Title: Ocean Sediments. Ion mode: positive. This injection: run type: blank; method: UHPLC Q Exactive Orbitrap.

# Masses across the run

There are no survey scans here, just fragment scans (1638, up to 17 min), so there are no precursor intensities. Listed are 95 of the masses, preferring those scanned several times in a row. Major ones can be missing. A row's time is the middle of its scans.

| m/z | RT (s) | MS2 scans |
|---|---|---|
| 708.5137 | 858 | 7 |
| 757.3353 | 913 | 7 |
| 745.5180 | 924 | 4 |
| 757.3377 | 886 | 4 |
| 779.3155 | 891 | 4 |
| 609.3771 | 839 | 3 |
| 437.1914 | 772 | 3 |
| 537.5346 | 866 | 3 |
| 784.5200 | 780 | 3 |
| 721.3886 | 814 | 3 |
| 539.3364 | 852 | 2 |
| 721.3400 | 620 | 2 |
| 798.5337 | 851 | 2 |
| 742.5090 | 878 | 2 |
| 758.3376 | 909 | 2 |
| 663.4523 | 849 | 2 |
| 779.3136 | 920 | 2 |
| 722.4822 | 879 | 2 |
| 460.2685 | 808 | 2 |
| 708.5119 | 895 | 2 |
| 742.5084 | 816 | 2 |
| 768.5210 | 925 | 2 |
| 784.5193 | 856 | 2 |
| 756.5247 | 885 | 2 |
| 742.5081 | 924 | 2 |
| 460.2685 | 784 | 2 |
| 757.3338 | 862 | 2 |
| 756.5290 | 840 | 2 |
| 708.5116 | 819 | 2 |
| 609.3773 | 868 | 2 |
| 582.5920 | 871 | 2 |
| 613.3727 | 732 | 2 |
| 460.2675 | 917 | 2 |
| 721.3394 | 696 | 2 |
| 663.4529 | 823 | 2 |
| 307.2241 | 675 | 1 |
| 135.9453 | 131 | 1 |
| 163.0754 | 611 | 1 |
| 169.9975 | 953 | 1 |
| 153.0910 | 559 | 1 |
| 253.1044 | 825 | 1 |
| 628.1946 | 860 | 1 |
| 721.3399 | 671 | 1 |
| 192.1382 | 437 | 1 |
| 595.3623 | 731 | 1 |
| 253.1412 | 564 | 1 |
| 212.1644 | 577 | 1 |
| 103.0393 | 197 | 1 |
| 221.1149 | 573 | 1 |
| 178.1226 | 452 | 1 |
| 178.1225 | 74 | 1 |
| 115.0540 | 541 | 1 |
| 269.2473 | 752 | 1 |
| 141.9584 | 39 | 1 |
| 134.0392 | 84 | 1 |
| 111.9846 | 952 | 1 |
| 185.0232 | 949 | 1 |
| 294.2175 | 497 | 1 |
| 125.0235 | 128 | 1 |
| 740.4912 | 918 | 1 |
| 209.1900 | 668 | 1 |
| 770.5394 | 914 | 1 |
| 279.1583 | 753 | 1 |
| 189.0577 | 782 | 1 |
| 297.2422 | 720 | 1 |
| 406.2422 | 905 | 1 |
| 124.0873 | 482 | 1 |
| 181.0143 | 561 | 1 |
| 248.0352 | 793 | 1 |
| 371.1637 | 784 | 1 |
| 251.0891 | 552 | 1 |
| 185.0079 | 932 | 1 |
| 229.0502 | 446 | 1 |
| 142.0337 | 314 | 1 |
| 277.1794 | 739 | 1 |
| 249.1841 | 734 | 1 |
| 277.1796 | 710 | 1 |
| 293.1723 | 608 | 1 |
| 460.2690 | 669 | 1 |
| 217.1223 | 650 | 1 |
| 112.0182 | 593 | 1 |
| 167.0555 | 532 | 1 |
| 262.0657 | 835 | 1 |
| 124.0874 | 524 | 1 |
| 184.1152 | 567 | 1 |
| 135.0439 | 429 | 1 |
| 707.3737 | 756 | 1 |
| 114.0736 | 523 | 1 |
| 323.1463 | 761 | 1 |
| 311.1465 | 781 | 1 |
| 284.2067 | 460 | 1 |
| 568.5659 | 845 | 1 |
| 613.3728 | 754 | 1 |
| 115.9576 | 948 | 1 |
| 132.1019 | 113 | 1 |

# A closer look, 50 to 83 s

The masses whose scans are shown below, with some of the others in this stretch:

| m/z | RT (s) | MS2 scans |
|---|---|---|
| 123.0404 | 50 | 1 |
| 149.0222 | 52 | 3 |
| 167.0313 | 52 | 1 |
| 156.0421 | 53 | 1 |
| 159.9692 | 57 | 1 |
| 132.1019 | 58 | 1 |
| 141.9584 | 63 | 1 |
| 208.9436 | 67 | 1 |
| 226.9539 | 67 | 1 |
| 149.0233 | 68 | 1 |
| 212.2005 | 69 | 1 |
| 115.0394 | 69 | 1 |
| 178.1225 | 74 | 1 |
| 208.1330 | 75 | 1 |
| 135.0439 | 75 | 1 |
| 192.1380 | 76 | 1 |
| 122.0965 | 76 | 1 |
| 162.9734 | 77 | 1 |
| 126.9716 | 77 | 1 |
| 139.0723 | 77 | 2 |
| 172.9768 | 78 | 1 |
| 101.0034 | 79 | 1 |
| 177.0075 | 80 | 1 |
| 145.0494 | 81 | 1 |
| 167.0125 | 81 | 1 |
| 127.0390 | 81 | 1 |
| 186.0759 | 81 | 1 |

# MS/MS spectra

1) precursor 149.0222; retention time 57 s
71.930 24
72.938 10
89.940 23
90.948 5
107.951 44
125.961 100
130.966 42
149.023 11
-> Reads as inorganic or metal-containing ion. Confidence 0.80.

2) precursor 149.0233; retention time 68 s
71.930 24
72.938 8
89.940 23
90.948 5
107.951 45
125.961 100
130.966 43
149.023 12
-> Reads as inorganic or metal-containing ion. Confidence 0.80.

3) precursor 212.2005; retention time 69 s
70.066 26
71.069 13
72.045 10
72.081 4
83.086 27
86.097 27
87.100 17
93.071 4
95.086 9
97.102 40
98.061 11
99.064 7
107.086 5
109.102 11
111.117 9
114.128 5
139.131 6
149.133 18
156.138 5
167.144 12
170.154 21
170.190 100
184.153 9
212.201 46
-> Ion C13H26NO+, likely [M+H]+ of C13H25NO; structure open. Confidence 0.82.
Peak formulas, by exact mass: 70.066 = C4H8N+ loss of C9H18O | 72.045 = C3H6NO+ loss of C10H20 | 72.081 = C4H10N+ loss of C9H16O | 83.086 = C6H11+ loss of C7H15NO | 86.097 = C5H12N+ loss of C8H14O | 93.071 = C7H9+ | 95.086 = C7H11+ loss of C6H15NO | 97.102 = C7H13+ loss of C6H13NO | 98.061 = C5H8NO+ loss of C8H18 | 107.086 = C8H11+ | 109.102 = C8H13+ loss of C5H13NO | 111.117 = C8H15+ loss of C5H11NO | 114.128 = C7H16N+ loss of C6H10O | 149.133 = C11H17+ | 156.138 = C9H18NO+ loss of C4H8 | 167.144 = C11H19O+ loss of C2H7N | 170.154 = C10H20NO+ loss of C3H6 | 170.190 = C11H24N+ loss of C2H2O | 212.201 = C13H26NO+ precursor
Chance of each structure for C13H25NO [M+H]+: 13% N-undec-10-enylacetamide, C=CCCCCCCCCCNC(C)=O | 87% something else

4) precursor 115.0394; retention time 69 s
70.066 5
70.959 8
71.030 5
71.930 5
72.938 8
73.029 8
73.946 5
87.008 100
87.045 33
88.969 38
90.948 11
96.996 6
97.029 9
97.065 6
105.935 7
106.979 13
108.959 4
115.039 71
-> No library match. No formula scored well. Mass differences fit CO to 87.045, C2H4 to 87.008. Fragments with one fitting formula: 97.029 C5H5O2+, 87.045 C4H7O2+, 87.008 C3H3O3+.

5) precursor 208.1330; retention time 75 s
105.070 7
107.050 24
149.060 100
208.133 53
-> Composition C12H18NO2+; not identified further. Confidence 0.99.
Peak formulas, by exact mass: 105.070 = C8H9+ loss of C4H9NO2 | 107.050 = C7H7O+ loss of C5H11NO | 149.060 = C9H9O2+ loss of C3H9N | 208.133 = C12H18NO2+ precursor

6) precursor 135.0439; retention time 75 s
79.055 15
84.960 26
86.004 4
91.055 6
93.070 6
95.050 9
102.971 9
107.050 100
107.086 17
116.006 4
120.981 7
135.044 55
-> Best ion formula, uncertain: C8H7O2+. The call may need more than this one scan. Confidence 0.84.
Peak formulas, by exact mass: 79.055 = C6H7+ loss of C2O2 | 91.055 = C7H7+ loss of CO2 | 107.050 = C7H7O+ loss of CO | 135.044 = C8H7O2+ precursor
Chance of each structure: 28% Mandelic acid, O=C(O)C(O)c1ccccc1 as [M+H-H2O]+ | 12% Phenoxyacetic acid, O=C(O)COc1ccccc1 as [M+H-H2O]+ | 4% 2-Coumaranone, O=C1Cc2ccccc2O1 as [M+H]+ | 3% 4-hydroxyphenylacetic acid, O=C(O)Cc1ccc(O)cc1 as [M+H-H2O]+ | 53% something else

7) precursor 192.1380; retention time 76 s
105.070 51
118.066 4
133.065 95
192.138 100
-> Composition C12H18NO+; not identified further. Confidence 1.00.
Peak formulas, by exact mass: 105.070 = C8H9+ loss of C4H9NO | 118.066 = C8H8N+ loss of C4H10O | 133.065 = C9H9O+ loss of C3H9N | 192.138 = C12H18NO+ precursor
Chance of each structure for C12H18NO [M]+: 27% (4-acetylphenyl)methyl-trimethylazanium, CC(=O)c1ccc(C[N+](C)(C)C)cc1 | 73% something else

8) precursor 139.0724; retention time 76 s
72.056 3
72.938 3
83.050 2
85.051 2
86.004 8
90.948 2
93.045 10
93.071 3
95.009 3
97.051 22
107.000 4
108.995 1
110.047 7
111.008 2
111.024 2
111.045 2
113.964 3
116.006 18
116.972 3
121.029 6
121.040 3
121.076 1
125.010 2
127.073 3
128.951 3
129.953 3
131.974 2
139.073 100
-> Best ion formula, uncertain: C4H7N6+. The call may need more than this one scan.

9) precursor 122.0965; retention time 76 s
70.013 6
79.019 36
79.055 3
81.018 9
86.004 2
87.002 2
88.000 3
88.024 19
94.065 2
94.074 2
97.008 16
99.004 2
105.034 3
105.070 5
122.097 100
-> Best ion formula, uncertain: C8H12N+. The call may need more than this one scan.

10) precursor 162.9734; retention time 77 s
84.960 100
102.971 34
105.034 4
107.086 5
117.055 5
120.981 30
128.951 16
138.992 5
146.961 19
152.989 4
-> Reads as inorganic or metal-containing ion. Confidence 0.80.

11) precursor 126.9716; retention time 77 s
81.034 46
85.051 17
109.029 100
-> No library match. No formula scored well.

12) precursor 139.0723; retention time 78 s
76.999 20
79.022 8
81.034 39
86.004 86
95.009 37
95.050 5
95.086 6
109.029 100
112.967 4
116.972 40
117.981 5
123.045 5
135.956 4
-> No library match. No formula scored well.

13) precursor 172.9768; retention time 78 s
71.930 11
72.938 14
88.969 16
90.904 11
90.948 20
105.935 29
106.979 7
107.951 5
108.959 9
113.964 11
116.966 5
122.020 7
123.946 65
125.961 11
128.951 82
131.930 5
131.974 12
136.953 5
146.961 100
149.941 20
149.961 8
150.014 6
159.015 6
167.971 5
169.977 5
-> Reads as inorganic or metal-containing ion. Confidence 0.80.

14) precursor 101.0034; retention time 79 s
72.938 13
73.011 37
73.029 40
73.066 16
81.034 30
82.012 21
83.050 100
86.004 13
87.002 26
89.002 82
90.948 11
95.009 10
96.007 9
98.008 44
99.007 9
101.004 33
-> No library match. No formula scored well.

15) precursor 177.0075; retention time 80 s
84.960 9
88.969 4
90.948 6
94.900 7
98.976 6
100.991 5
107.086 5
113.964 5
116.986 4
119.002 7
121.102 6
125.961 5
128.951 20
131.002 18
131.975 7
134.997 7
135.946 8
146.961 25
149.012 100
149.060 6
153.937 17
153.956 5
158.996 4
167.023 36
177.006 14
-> Reads as inorganic or metal-containing ion. Confidence 0.80.

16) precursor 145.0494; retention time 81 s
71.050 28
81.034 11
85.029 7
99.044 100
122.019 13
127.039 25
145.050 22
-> Composition C6H9O4+; not identified further. Confidence 1.00.
Peak formulas, by exact mass: 71.050 = C4H7O+ loss of C2H2O3 | 81.034 = C5H5O+ loss of CH2O2 + H2O | 85.029 = C4H5O2+ loss of C2H4O2 | 99.044 = C5H7O2+ loss of CH2O2 | 127.039 = C6H7O3+ loss of H2O | 145.050 = C6H9O4+ precursor

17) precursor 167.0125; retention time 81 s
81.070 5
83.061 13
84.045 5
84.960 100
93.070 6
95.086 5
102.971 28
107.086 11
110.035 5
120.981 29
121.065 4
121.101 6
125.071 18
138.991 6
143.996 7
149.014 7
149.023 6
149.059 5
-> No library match. No formula scored well.

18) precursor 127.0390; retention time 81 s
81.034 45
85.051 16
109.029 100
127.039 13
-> Composition C6H7O3+; not identified further. Confidence 1.00.
Peak formulas, by exact mass: 81.034 = C5H5O+ loss of CH2O2 | 109.029 = C6H5O2+ loss of H2O | 127.039 = C6H7O3+ precursor

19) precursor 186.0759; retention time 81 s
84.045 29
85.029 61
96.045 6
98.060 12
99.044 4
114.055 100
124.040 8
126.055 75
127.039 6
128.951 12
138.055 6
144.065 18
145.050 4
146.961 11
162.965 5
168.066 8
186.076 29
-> Composition C8H12NO4+; not identified further. Confidence 1.00.
Peak formulas, by exact mass: 84.045 = C4H6NO+ loss of C4H6O3 | 85.029 = C4H5O2+ loss of C4H7NO2 | 96.045 = C5H6NO+ loss of C3H6O3 | 98.060 = C5H8NO+ loss of C3H4O3 | 99.044 = C5H7O2+ loss of C3H5NO2 | 114.055 = C5H8NO2+ loss of C3H4O2 | 124.040 = C6H6NO2+ loss of C2H6O2 | 126.055 = C6H8NO2+ loss of C2H4O2 | 127.039 = C6H7O3+ loss of C2H5NO | 138.055 = C7H8NO2+ loss of CH4O2 | 144.065 = C6H10NO3+ loss of C2H2O | 145.050 = C6H9O4+ loss of C2H3N | 168.066 = C8H10NO3+ loss of H2O | 186.076 = C8H12NO4+ precursor

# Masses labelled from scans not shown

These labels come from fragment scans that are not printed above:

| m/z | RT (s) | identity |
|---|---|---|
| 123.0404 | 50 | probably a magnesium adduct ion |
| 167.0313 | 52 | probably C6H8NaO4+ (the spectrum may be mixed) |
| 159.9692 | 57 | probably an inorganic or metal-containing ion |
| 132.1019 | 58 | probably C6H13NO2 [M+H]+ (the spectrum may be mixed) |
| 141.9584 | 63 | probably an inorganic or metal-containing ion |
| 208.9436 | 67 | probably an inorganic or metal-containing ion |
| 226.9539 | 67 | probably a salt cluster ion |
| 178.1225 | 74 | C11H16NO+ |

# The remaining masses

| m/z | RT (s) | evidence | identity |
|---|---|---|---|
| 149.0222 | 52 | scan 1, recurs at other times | probably an inorganic or metal-containing ion (perhaps background, or a peak's tail) |
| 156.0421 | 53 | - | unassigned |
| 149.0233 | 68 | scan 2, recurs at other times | probably an inorganic or metal-containing ion (perhaps background, or a peak's tail) |
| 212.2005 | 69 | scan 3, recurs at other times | probably C13H25NO [M+H]+ (perhaps background, or a peak's tail) |
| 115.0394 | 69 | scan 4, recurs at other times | unassigned (perhaps background, or a peak's tail) |
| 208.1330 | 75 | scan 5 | C12H18NO2+ |
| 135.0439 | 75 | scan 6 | tentatively C8H7O2+ |
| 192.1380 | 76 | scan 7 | C12H18NO+ |
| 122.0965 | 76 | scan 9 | tentatively C8H12N+ |
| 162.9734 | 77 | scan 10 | probably an inorganic or metal-containing ion |
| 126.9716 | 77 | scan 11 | unassigned |
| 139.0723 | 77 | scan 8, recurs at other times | tentatively C4H7N6+ (perhaps background, or a peak's tail) |
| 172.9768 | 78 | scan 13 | probably an inorganic or metal-containing ion |
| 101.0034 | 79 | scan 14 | unassigned |
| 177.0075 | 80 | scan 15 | probably an inorganic or metal-containing ion |
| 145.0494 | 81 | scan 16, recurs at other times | C6H9O4+ (perhaps background, or a peak's tail) |
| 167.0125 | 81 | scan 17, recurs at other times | unassigned (perhaps background, or a peak's tail) |
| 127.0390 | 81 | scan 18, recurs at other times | C6H7O3+ (perhaps background, or a peak's tail) |
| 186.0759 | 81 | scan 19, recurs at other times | C8H12NO4+ (perhaps background, or a peak's tail) |